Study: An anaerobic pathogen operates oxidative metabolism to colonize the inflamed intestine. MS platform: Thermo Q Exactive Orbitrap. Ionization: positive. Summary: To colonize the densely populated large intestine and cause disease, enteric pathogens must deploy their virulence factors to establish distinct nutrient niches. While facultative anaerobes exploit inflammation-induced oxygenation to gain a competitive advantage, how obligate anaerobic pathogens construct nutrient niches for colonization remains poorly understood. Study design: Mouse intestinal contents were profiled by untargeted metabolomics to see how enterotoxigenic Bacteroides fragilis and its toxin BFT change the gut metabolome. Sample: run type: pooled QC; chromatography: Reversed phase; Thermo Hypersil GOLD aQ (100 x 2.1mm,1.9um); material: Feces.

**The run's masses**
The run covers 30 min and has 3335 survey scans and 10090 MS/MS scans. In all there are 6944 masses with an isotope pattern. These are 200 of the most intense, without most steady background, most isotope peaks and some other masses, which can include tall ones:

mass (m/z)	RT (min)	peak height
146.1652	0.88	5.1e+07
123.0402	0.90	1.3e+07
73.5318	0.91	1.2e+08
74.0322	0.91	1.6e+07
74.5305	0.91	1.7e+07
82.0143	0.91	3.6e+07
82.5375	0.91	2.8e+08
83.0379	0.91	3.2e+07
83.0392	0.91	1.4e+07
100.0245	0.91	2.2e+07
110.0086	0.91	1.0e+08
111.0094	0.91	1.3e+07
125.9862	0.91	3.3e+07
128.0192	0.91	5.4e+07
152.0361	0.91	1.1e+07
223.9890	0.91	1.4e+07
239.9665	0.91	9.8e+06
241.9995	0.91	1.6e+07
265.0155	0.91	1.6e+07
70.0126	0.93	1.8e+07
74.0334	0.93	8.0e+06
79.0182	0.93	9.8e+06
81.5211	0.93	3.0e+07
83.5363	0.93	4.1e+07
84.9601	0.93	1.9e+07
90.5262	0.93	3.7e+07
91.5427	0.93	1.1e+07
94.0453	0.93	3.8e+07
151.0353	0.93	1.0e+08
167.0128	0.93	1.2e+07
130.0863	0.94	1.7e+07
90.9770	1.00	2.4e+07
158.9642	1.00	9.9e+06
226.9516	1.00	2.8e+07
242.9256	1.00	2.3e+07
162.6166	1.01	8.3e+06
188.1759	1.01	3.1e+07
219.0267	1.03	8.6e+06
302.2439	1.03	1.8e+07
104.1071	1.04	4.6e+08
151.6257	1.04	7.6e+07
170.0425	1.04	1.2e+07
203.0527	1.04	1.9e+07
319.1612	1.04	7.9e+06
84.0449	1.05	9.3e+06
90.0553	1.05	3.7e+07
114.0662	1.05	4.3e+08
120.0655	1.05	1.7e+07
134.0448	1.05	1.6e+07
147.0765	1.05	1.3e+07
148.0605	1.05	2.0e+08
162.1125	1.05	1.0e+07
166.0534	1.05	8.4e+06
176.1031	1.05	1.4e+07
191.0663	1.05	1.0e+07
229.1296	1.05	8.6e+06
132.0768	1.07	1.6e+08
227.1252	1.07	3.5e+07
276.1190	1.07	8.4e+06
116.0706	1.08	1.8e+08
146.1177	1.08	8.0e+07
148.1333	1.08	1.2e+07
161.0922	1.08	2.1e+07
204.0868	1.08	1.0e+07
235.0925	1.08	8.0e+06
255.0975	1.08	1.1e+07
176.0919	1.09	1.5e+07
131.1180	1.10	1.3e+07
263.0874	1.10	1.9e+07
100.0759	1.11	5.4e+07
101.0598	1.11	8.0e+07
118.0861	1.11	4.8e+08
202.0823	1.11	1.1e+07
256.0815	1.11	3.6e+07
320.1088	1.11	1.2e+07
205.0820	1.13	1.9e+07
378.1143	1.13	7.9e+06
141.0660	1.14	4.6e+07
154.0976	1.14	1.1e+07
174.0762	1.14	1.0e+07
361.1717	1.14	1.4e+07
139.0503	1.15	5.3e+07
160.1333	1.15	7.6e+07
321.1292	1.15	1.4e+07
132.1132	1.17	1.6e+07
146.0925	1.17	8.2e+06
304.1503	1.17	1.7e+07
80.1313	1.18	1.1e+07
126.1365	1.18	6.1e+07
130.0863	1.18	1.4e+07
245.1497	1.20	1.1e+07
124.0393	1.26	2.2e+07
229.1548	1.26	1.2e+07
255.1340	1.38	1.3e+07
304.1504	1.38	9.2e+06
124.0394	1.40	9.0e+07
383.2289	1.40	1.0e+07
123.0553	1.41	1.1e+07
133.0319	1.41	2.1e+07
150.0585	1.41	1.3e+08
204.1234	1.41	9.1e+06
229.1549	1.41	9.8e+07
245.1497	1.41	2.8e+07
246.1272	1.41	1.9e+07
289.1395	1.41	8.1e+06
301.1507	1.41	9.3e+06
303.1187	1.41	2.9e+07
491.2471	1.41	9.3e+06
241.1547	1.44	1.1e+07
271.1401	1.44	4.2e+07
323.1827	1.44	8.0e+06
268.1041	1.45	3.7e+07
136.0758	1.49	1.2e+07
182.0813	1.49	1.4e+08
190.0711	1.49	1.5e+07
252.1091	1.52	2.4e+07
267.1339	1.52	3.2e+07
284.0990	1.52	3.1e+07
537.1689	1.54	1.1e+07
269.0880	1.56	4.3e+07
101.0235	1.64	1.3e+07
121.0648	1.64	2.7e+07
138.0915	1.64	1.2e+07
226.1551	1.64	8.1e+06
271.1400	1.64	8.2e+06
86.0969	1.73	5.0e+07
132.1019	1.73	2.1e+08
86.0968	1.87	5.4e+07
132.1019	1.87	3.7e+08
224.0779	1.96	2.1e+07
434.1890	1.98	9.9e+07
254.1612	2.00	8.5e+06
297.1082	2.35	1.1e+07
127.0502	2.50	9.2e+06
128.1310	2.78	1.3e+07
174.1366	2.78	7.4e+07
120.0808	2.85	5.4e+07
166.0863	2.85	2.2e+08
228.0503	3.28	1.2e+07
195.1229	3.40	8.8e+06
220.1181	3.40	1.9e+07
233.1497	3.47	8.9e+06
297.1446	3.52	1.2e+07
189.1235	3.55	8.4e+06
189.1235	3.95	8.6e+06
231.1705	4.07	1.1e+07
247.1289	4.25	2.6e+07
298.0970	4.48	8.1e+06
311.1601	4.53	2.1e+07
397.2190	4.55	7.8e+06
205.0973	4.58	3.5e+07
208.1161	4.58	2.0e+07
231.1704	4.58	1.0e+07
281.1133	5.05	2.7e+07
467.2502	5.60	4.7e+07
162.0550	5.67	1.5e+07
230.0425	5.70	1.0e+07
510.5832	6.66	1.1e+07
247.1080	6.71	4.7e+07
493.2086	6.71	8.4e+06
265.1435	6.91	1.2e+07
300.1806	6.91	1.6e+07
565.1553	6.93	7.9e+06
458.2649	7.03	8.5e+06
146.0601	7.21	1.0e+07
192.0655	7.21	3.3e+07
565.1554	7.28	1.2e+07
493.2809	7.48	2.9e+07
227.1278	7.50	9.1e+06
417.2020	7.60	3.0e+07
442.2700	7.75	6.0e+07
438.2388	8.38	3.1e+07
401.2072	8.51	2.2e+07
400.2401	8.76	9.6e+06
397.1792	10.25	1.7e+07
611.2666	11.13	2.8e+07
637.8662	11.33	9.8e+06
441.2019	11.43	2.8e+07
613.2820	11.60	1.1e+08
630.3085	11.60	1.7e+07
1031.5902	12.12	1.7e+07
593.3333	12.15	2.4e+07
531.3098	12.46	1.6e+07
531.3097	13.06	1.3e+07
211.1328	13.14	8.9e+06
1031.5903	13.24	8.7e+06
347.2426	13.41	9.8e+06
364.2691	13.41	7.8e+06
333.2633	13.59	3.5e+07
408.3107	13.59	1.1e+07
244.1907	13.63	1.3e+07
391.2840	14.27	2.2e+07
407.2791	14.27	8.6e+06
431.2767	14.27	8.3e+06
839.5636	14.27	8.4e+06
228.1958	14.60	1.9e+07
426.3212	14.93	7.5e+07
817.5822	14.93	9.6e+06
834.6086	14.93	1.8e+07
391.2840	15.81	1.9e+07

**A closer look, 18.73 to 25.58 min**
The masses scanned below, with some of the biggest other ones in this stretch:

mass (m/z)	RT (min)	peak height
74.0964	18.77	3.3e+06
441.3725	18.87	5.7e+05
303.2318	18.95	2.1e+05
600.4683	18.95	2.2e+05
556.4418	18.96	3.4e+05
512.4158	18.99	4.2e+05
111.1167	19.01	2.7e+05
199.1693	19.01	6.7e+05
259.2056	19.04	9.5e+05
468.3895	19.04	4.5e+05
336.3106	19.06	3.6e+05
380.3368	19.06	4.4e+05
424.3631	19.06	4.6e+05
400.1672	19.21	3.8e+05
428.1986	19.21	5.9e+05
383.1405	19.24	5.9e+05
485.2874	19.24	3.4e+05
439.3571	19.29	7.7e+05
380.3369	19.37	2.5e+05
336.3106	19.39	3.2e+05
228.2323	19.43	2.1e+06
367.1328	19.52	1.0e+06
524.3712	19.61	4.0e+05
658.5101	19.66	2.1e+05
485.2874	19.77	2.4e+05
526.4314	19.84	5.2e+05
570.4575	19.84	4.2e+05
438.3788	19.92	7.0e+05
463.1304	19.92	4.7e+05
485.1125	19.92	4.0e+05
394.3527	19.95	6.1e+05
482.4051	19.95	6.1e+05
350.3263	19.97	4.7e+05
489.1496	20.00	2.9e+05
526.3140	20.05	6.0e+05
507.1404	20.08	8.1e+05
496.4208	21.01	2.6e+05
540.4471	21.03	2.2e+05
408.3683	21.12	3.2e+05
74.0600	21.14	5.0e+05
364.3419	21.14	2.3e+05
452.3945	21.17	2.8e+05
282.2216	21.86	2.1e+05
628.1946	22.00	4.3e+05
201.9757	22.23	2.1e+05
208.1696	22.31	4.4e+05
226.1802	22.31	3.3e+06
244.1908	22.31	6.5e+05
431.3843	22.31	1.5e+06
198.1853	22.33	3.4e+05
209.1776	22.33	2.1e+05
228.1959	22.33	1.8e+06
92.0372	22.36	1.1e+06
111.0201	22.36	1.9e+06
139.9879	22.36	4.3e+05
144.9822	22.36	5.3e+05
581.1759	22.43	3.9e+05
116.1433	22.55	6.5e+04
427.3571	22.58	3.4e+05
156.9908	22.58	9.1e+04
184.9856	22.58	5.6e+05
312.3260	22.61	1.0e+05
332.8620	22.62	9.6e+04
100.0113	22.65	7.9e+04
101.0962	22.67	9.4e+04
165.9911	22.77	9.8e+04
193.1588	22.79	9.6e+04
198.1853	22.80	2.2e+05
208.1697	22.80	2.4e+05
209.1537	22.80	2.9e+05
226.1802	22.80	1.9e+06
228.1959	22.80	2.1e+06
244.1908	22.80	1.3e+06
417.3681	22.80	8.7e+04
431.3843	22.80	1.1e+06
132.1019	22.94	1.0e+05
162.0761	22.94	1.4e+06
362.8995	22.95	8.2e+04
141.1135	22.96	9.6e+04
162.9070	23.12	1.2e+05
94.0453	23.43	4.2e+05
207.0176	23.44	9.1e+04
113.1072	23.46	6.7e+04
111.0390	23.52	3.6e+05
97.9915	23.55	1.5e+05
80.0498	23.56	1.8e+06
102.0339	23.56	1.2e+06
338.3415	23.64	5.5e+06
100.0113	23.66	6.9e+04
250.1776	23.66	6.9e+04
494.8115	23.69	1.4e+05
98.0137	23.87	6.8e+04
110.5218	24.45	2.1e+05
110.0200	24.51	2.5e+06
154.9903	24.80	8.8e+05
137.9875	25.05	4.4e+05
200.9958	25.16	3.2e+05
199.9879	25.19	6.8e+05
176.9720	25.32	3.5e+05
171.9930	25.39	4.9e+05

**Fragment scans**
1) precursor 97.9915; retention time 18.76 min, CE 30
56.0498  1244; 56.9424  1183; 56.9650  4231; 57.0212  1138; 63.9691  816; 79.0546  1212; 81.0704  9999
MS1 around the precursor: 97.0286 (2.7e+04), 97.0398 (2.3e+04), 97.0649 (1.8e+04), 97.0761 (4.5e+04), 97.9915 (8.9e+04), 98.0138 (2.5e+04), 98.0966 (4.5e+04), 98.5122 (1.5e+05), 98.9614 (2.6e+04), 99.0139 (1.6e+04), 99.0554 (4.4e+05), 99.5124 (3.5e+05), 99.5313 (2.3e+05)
Unassigned. The spectrum may be mixed.

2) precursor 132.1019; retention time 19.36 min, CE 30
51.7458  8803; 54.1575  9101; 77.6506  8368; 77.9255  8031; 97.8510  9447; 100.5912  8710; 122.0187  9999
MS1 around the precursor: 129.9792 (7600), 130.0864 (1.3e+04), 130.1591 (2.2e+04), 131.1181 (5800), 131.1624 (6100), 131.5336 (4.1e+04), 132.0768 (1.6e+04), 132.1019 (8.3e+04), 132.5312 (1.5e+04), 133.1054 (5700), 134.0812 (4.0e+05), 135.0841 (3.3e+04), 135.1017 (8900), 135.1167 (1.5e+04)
Ion formula C6H14NO2+; adduct and structure open. A better scan would help confirm this. Much of the strong signal is not assigned to this ion.

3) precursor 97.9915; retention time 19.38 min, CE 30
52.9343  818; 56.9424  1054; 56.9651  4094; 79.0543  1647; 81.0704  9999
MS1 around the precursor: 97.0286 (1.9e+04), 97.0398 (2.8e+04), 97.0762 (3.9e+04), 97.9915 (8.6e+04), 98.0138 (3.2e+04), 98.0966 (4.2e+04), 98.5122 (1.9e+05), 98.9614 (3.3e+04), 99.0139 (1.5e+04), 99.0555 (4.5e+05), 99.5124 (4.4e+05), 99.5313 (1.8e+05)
No confident match or formula. The spectrum may be mixed.

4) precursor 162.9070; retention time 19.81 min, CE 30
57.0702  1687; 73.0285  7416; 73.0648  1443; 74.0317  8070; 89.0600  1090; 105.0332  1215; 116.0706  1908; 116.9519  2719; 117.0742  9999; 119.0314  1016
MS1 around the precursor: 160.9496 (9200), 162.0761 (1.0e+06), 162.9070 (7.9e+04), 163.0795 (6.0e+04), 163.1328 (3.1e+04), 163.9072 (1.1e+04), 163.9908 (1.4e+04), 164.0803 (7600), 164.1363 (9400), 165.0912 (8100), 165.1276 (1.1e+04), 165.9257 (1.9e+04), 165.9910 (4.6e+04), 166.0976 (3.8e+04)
Not annotated. The spectrum may be mixed.

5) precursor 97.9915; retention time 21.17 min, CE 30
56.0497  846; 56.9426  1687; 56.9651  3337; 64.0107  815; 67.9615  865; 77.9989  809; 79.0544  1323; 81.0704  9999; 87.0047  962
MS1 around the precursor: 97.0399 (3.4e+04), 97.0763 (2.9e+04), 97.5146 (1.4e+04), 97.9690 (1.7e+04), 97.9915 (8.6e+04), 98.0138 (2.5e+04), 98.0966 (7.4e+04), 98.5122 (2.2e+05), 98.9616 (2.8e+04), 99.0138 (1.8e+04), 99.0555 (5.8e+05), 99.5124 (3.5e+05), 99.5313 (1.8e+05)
No confident match or formula. The spectrum may be mixed.

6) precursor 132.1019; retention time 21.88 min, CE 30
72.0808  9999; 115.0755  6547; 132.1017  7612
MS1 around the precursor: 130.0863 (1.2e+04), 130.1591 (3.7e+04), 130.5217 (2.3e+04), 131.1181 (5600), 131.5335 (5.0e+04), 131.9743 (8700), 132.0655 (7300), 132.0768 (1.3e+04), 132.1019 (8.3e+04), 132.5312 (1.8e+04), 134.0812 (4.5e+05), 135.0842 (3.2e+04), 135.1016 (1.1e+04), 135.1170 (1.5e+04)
Ion formula C6H14NO2+; adduct and structure open. A better scan would help confirm this. The spectrum may be mixed.
Peak formulas, by exact mass:
  72.0808 = C4H10N+ (loss of C2H4O2)
  115.0755 = C6H11O2+ (loss of NH3)
  132.1017 = precursor
Candidates for C6H13NO2 [M+H]+, with the chance of each:
  1-aminobutyl acetate, CCCC(N)OC(C)=O (0.06)
  (2-amino-2-methylpropyl) acetate, CC(=O)OCC(C)(C)N (0.04)
  other (0.90)

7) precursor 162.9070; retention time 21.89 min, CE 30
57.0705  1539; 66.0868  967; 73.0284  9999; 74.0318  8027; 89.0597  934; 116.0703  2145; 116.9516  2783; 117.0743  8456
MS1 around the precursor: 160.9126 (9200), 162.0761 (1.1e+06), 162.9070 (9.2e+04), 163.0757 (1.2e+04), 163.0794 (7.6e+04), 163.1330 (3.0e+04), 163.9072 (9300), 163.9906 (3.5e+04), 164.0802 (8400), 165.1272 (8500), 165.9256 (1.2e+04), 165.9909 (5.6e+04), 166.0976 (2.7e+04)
Unknown. The spectrum may be mixed.

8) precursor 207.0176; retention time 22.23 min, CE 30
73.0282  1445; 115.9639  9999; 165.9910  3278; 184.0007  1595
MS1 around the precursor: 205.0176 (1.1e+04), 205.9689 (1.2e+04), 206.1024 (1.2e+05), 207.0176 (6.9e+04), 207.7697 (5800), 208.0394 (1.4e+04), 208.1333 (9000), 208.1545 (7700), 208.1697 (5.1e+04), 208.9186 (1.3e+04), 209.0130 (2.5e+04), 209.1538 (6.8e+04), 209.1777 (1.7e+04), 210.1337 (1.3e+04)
Likely inorganic or metal-containing ion. A better scan would help confirm this.

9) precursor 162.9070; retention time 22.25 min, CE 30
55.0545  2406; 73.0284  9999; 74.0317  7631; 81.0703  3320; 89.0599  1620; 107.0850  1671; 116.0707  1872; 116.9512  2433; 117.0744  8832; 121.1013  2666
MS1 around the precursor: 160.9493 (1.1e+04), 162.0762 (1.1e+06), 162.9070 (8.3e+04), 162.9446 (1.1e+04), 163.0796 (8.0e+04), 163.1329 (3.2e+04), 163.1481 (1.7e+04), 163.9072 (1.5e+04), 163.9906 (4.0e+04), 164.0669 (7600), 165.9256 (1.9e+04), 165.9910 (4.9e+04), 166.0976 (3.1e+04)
Unknown. The spectrum may be mixed.

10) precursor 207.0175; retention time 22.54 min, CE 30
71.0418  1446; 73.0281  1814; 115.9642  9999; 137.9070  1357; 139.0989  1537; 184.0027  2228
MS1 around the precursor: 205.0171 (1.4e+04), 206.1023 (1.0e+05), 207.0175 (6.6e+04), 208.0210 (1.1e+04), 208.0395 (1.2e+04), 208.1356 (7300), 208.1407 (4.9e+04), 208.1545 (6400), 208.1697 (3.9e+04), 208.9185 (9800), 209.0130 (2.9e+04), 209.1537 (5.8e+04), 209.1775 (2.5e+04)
Likely inorganic or metal-containing ion. A better scan would help confirm this.

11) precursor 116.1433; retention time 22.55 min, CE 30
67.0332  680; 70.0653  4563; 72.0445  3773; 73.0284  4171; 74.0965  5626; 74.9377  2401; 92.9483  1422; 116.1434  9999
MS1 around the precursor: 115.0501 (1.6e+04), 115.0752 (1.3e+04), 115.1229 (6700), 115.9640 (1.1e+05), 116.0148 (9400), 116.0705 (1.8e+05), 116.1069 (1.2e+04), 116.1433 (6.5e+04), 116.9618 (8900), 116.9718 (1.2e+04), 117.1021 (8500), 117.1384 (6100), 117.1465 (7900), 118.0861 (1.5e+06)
Best ion formula, uncertain: C7H18N+. The spectrum may be mixed.

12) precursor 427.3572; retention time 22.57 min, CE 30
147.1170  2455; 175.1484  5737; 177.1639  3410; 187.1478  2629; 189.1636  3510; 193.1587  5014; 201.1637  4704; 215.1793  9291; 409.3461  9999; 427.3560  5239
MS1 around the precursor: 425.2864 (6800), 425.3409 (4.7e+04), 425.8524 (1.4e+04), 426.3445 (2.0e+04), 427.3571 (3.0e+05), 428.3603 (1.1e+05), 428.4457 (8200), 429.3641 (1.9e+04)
Ion C29H47O2+, likely [M+H]+ of C29H46O2; structure open. A better scan would help confirm this.
Peak formulas, by exact mass:
  147.1170 = C11H15+
  175.1484 = C13H19+
  177.1639 = C13H21+
  187.1478 = C14H19+
  189.1636 = C14H21+
  193.1587 = C13H21O+
  201.1637 = C15H21+
  215.1793 = C16H23+
  409.3461 = C29H45O+ (loss of H2O)
  427.3560 = precursor

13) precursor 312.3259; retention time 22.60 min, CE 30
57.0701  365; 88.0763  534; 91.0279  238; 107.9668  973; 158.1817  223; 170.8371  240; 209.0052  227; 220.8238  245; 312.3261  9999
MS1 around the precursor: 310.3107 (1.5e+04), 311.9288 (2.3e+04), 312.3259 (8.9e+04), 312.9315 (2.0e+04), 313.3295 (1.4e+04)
Best ion formula, uncertain: C20H42NO+.

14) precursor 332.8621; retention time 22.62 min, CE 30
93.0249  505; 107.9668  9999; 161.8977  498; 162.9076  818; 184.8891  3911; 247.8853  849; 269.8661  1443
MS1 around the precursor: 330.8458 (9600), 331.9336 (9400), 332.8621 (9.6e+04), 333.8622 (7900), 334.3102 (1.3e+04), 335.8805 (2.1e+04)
Likely inorganic or metal-containing ion.

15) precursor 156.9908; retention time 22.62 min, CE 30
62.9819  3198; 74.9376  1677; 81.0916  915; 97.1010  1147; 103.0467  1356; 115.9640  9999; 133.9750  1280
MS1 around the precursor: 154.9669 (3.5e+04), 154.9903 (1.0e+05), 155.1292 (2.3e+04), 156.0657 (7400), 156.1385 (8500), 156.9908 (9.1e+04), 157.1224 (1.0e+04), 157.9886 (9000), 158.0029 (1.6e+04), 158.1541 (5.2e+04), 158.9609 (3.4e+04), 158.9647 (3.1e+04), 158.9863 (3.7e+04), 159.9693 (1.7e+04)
Likely inorganic or metal-containing ion.

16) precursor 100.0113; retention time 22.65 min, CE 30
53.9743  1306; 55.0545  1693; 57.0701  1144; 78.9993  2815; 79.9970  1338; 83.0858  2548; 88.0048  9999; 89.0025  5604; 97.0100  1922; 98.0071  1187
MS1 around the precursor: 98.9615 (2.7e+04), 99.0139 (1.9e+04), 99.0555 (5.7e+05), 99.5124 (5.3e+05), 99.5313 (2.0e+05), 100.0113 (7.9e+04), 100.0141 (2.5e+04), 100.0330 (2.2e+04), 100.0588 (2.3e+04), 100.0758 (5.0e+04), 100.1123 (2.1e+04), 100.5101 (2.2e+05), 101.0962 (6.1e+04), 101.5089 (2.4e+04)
No annotation. The spectrum may be mixed.

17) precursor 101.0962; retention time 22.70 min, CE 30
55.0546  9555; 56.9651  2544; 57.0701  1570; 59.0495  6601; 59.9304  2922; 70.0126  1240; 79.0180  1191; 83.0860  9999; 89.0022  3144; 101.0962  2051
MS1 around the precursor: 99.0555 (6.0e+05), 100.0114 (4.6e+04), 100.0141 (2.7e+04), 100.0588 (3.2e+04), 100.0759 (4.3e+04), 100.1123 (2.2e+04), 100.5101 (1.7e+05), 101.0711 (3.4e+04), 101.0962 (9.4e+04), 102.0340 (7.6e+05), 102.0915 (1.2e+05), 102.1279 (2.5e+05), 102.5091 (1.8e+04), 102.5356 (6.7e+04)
Ion C6H13O+, likely [M+H]+ of C6H12O; structure open. The spectrum may be mixed.
Peak formulas, by exact mass:
  55.0546 = C4H7+ (loss of C2H6O)
  57.0701 = C4H9+ (loss of C2H4O)
  59.0495 = C3H7O+ (loss of C3H6)
  83.0860 = C6H11+ (loss of H2O)
  101.0962 = precursor
Candidates for C6H12O [M+H]+, with the chance of each:
  Methyl isobutyl ketone, CC(=O)CC(C)C (0.34)
  3-Hexen-1-ol, CCC=CCCO (0.03)
  Ethyl isopropyl ketone, CCC(=O)C(C)C (0.03)
  other (0.60)

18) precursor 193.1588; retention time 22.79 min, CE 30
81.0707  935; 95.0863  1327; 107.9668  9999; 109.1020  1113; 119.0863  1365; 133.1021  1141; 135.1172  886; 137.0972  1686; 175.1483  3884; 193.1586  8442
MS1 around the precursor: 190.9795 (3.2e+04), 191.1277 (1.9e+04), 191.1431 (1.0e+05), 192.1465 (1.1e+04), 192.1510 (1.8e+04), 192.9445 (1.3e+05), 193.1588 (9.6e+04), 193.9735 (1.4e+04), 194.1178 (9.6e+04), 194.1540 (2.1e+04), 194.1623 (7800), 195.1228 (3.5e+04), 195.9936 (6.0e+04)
Ion C13H21O+, likely [M+H]+ of C13H20O; structure open. The spectrum may be mixed.
Peak formulas, by exact mass:
  81.0707 = C6H9+
  95.0863 = C7H11+ (loss of C6H10O)
  109.1020 = C8H13+ (loss of C5H8O)
  119.0863 = C9H11+ (loss of C4H10O)
  133.1021 = C10H13+ (loss of C3H8O)
  135.1172 = C10H15+ (loss of C3H6O)
  137.0972 = C9H13O+ (loss of C4H8)
  175.1483 = C13H19+ (loss of H2O)
  193.1586 = precursor
Candidates for C13H20O [M+H]+, with the chance of each:
  Ionone, CC(=O)C=CC1C(C)=CCCC1(C)C (0.13)
  pseudoionone, CC(=O)C=CC=C(C)CCC=C(C)C (0.11)
  other (0.76)

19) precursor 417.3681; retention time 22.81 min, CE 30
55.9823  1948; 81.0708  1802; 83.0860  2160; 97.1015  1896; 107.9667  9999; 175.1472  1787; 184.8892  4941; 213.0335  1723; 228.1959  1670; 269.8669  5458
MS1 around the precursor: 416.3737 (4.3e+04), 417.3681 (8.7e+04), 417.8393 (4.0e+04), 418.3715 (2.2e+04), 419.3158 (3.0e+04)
By mass alone: 97.1015 C7H13+, 83.0860 C6H11+.

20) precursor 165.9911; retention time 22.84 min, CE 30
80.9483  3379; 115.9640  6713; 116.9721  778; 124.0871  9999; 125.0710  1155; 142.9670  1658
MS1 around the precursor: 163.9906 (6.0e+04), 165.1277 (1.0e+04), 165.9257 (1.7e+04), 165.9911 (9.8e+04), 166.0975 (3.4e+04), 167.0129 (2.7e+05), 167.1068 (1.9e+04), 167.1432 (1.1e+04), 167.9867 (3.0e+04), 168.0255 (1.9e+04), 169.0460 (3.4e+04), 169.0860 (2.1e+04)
No annotation.

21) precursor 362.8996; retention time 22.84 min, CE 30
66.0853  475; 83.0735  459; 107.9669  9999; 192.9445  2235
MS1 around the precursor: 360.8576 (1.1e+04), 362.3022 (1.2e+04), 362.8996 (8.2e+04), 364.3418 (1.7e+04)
Likely inorganic or metal-containing ion.

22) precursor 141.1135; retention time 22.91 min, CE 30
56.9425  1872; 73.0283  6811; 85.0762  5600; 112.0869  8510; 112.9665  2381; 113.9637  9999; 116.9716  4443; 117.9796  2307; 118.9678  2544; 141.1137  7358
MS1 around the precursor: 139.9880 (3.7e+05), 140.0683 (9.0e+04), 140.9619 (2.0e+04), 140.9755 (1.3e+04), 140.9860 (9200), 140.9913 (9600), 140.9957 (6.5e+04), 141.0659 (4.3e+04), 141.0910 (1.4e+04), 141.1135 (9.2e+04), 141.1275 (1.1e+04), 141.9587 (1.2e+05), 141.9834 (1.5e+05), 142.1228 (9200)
Ion formula C6H13N4+; adduct and structure open. Much of the strong signal is not assigned to this ion. The spectrum may be mixed.

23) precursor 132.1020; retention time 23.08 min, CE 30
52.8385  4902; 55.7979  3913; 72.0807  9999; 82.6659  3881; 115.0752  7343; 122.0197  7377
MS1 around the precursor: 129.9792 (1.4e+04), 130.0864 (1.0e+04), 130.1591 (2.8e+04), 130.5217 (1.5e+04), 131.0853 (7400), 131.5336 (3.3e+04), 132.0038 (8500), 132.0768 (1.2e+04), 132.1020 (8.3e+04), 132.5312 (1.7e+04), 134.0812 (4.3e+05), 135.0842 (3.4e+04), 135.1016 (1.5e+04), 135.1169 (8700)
Ion formula C6H14NO2+; adduct and structure open. Much of the strong signal is not assigned to this ion.

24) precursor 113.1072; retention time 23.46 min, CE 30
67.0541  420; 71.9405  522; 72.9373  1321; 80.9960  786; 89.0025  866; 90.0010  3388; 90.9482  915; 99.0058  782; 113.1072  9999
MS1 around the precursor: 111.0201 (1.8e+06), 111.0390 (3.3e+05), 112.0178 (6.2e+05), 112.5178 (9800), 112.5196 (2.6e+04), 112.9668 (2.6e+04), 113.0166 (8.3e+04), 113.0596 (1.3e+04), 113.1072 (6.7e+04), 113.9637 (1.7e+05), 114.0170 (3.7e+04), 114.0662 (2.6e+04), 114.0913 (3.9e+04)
Best ion formula, uncertain: C6H13N2+. The spectrum may be mixed.

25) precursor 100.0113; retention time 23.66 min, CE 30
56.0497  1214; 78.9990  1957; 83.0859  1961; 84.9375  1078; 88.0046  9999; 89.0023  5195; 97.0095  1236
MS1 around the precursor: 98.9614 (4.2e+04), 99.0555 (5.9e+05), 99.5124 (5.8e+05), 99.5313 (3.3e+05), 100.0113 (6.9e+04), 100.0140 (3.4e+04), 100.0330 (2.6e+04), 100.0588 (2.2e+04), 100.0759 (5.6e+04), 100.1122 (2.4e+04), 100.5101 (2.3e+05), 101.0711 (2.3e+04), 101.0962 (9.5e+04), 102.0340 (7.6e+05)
Not annotated. The spectrum may be mixed.

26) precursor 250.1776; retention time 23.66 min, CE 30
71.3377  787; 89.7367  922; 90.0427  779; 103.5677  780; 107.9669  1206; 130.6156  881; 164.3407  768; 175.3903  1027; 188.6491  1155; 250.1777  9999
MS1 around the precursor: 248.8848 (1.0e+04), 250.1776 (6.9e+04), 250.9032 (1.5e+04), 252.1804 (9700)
Ion formula C13H25NNaO2+; adduct and structure open. Another ion of the same compound would help confirm this.

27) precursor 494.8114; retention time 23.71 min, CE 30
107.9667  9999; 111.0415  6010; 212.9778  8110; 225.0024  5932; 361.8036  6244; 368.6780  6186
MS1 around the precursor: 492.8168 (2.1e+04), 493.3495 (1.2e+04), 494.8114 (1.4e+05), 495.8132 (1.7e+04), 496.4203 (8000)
Likely inorganic or metal-containing ion.

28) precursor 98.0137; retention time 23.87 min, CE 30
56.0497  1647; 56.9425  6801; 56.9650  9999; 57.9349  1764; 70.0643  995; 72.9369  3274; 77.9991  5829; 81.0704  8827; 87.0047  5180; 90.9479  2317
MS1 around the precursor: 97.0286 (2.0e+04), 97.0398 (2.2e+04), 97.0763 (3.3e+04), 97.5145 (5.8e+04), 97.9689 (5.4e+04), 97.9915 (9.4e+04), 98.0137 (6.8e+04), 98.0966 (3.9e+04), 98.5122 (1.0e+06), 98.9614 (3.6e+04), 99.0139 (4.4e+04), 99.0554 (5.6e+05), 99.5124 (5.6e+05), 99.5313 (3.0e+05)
No confident match or formula. The spectrum may be mixed.

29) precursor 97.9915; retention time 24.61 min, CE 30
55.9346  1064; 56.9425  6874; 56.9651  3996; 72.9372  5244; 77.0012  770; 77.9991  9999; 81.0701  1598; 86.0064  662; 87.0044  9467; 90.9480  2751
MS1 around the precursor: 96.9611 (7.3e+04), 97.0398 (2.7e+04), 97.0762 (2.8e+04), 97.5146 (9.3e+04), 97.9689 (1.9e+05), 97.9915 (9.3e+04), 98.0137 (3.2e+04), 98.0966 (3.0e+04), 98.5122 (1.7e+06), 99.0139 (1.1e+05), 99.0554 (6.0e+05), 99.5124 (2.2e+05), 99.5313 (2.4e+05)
Likely magnesium adduct ion: MgC2H4NS+. The spectrum may be mixed.

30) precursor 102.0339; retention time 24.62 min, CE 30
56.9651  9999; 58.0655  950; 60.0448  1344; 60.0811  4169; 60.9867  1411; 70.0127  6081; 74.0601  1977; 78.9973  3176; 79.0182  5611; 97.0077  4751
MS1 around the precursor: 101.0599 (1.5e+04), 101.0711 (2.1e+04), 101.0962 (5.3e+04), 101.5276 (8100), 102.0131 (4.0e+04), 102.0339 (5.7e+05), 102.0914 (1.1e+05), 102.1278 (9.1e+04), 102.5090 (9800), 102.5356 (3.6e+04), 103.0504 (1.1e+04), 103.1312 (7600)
Unknown.

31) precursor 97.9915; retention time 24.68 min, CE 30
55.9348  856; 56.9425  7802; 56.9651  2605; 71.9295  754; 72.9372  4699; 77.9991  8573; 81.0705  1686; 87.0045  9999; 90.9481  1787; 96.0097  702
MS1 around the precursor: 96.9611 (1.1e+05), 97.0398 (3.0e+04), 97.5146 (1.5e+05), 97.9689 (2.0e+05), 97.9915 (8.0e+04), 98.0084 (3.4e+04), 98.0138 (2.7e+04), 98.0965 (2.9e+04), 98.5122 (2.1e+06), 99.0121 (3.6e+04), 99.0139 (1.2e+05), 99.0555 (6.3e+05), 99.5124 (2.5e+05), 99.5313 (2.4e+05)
Likely inorganic or metal-containing ion. The spectrum may be mixed.

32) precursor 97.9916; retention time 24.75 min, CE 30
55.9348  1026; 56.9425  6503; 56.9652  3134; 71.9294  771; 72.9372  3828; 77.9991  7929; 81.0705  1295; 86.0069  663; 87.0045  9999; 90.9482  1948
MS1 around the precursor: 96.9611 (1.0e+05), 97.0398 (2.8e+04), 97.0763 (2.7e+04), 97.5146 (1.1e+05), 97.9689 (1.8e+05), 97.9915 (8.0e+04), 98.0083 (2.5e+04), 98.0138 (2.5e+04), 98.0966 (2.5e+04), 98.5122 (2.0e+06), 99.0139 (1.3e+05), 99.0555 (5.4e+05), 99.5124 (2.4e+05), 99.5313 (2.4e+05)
Likely magnesium adduct ion: MgC2H4NS+. The spectrum may be mixed.

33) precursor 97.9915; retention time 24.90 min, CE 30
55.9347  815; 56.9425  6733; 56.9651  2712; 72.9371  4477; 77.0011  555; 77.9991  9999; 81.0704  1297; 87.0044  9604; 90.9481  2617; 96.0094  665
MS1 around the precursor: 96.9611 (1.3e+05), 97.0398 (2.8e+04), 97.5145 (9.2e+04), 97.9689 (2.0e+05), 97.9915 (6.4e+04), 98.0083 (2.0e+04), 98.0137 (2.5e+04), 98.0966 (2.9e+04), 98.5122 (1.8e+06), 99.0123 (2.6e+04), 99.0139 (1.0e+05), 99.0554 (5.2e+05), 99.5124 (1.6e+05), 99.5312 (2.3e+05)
Likely magnesium adduct ion: MgC2H4NS+. The spectrum may be mixed.

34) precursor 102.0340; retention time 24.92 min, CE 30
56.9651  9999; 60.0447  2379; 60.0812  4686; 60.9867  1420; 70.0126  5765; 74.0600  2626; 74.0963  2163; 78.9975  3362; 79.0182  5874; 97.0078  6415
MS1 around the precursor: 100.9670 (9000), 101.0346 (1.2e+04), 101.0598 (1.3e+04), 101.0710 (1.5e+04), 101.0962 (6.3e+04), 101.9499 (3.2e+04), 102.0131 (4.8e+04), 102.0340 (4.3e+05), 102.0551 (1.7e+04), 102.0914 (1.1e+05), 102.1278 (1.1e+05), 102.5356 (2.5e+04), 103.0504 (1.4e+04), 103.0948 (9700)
Unknown.

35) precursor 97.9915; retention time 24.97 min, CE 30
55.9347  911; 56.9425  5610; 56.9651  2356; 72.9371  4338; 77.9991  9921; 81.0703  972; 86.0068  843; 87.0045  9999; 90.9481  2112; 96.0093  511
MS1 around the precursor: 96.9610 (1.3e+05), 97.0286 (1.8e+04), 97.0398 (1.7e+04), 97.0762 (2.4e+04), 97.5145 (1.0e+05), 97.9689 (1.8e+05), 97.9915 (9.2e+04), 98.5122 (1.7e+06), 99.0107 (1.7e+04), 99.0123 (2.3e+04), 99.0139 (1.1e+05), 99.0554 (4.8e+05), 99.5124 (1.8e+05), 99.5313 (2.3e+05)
Likely magnesium adduct ion: MgC2H4NS+. The spectrum may be mixed.

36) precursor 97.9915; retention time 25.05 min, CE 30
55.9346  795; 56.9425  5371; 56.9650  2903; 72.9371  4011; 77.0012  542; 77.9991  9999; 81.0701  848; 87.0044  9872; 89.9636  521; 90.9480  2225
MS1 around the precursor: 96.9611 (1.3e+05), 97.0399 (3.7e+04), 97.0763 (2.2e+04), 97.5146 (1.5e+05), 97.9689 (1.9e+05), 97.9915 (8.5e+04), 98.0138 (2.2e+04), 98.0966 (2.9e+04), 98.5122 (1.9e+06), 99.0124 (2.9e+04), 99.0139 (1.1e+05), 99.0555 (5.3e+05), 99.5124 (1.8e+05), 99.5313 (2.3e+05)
Likely magnesium adduct ion: MgC2H4NS+. The spectrum may be mixed.

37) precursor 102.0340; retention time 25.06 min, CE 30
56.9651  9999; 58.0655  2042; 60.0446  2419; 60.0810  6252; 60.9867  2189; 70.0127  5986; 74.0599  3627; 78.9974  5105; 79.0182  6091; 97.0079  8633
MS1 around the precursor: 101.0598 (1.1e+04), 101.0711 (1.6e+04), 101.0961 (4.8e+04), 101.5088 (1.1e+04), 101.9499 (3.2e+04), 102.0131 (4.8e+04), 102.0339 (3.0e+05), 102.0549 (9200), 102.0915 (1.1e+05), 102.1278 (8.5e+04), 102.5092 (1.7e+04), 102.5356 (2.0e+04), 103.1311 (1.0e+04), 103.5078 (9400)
Unknown. The spectrum may be mixed.

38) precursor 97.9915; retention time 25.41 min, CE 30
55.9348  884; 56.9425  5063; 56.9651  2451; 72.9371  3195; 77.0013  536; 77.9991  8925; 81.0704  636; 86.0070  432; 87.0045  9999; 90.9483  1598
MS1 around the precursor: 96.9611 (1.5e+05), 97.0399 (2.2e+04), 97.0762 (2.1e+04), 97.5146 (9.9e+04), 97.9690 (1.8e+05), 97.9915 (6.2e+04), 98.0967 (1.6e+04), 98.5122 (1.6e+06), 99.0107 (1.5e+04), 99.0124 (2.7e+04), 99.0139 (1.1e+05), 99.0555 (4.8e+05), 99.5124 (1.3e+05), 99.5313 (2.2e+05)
Likely magnesium adduct ion: MgC2H4NS+. The spectrum may be mixed.

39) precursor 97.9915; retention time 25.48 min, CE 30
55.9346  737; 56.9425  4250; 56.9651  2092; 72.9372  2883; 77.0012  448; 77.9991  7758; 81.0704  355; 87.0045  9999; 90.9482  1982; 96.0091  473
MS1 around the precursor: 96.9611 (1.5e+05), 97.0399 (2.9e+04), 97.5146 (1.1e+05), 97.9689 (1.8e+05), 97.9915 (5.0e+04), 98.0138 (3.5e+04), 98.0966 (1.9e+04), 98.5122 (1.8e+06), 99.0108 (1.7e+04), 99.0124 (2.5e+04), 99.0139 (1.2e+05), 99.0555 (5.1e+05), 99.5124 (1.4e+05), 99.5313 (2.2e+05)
Likely magnesium adduct ion: MgC2H4NS+. The spectrum may be mixed.

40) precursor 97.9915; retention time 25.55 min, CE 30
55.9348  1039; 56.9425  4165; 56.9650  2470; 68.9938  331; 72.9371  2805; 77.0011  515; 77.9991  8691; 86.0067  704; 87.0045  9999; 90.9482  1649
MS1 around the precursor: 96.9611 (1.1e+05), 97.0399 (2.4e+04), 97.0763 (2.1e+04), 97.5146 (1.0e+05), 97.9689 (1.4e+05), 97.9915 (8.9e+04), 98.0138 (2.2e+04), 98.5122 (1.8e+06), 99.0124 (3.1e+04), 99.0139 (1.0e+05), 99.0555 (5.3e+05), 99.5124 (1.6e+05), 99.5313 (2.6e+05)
Likely magnesium adduct ion: MgC2H4NS+. The spectrum may be mixed.

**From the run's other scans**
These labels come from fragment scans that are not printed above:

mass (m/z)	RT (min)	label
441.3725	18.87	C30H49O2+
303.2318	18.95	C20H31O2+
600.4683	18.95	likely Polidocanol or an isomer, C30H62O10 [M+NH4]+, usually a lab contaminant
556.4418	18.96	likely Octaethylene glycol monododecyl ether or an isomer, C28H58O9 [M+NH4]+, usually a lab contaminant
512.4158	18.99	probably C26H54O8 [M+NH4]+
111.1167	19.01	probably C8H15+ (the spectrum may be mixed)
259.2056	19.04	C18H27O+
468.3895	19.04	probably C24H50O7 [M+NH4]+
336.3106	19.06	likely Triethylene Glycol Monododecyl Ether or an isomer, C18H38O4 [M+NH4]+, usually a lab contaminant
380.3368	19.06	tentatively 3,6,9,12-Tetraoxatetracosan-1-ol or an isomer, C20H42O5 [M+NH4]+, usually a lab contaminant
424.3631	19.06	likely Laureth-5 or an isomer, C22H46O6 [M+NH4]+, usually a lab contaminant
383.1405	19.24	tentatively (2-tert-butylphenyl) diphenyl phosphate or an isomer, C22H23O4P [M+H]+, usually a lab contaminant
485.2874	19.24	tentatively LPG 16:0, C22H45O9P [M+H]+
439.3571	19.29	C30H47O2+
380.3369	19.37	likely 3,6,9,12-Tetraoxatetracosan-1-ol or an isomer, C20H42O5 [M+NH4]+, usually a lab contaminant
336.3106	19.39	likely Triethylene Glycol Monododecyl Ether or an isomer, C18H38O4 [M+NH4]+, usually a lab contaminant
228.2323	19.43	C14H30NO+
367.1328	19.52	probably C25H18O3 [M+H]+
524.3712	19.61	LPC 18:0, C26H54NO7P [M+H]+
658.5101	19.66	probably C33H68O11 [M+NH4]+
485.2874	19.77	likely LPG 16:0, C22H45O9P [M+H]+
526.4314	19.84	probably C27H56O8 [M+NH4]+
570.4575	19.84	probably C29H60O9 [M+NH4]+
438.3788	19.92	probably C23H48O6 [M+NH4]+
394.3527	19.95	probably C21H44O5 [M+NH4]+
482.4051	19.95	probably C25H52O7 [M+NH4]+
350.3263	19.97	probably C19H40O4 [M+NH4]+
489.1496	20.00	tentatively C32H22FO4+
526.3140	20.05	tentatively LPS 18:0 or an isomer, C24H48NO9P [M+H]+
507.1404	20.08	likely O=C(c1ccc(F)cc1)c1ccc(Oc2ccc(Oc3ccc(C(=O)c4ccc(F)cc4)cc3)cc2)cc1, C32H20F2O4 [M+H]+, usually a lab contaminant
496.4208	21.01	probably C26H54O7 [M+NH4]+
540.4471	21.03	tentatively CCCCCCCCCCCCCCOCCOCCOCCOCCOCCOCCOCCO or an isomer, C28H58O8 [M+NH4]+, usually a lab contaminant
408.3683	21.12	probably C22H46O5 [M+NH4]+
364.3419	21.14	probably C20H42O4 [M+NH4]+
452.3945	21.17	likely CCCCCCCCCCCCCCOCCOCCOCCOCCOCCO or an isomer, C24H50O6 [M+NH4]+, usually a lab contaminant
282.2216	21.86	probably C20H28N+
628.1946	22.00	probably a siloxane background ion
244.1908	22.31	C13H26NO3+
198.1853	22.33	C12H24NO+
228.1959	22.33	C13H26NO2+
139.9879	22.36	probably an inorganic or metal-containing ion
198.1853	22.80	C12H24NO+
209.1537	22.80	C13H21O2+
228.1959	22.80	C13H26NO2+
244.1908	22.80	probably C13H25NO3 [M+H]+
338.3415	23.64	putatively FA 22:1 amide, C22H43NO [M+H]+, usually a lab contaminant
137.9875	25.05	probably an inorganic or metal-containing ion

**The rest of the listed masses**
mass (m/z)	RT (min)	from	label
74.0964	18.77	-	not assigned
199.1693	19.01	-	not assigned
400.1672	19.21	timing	probably [M+NH4]+ of the molecule that gives 383.1405 (tentatively (2-tert-butylphenyl) diphenyl phosphate or an isomer), usually a lab contaminant
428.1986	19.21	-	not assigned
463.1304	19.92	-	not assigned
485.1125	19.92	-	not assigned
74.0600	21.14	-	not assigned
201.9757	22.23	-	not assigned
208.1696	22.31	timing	probably [M+H-2H2O]+ of the molecule that gives 244.1908 (C13H25NO3)
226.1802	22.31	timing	probably [M+H-H2O]+ of the molecule that gives 244.1908 (C13H25NO3)
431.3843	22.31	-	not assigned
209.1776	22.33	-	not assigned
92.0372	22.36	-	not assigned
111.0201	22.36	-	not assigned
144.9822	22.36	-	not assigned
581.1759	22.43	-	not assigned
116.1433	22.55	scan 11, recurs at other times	tentatively C7H18N+ (the spectrum may be mixed) (perhaps background, or a peak's tail)
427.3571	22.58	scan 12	probably C29H46O2 [M+H]+
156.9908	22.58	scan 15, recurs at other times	probably an inorganic or metal-containing ion (perhaps background, or a peak's tail)
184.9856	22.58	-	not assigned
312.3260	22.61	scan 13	tentatively C20H42NO+
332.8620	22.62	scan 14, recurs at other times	probably an inorganic or metal-containing ion (perhaps background, or a peak's tail)
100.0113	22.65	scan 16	not assigned
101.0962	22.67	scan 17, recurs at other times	probably C6H12O [M+H]+ (the spectrum may be mixed) (perhaps background, or a peak's tail)
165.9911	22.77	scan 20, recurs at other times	not assigned (perhaps background, or a peak's tail)
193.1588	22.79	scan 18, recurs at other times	probably C13H20O [M+H]+ (the spectrum may be mixed) (perhaps background, or a peak's tail)
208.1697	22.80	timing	probably [M+H-2H2O]+ of the molecule that gives 244.1908 (C13H25NO3)
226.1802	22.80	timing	probably [M+H-H2O]+ of the molecule that gives 244.1908 (C13H25NO3)
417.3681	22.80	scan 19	not assigned
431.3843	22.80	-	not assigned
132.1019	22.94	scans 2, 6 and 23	probably C6H14NO2+ (the spectrum may be mixed)
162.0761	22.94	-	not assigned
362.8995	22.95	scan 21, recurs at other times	probably an inorganic or metal-containing ion (perhaps background, or a peak's tail)
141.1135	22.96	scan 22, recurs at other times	probably C6H13N4+ (the spectrum may be mixed) (perhaps background, or a peak's tail)
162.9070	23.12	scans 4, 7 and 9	not assigned
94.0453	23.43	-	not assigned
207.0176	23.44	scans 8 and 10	probably an inorganic or metal-containing ion
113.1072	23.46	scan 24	tentatively C6H13N2+ (the spectrum may be mixed)
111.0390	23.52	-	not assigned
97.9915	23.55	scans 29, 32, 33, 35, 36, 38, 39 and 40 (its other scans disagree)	probably a magnesium adduct ion
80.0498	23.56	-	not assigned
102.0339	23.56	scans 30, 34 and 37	not assigned
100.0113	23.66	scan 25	not assigned
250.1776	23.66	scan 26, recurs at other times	probably C13H25NNaO2+ (perhaps background, or a peak's tail)
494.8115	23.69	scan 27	probably an inorganic or metal-containing ion
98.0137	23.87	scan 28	not assigned
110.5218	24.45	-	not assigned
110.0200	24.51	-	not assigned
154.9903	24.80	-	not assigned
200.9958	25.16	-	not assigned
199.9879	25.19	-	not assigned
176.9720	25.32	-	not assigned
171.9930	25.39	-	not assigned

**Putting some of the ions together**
- At 19.24 min, 2 masses probably come from one molecule, tentatively (2-tert-butylphenyl) diphenyl phosphate or an isomer (C22H23O4P), usually a lab contaminant: 383.1405 [M+H]+ and 400.1672 [M+NH4]+.
- At 22.31 min, 3 masses probably come from one molecule, C13H25NO3: 244.1908 [M+H]+, 226.1802 [M+H-H2O]+ and 208.1696 [M+H-2H2O]+.
- At 22.80 min, 3 masses probably come from one molecule, C13H25NO3: 244.1908 [M+H]+, 226.1802 [M+H-H2O]+ and 208.1697 [M+H-2H2O]+.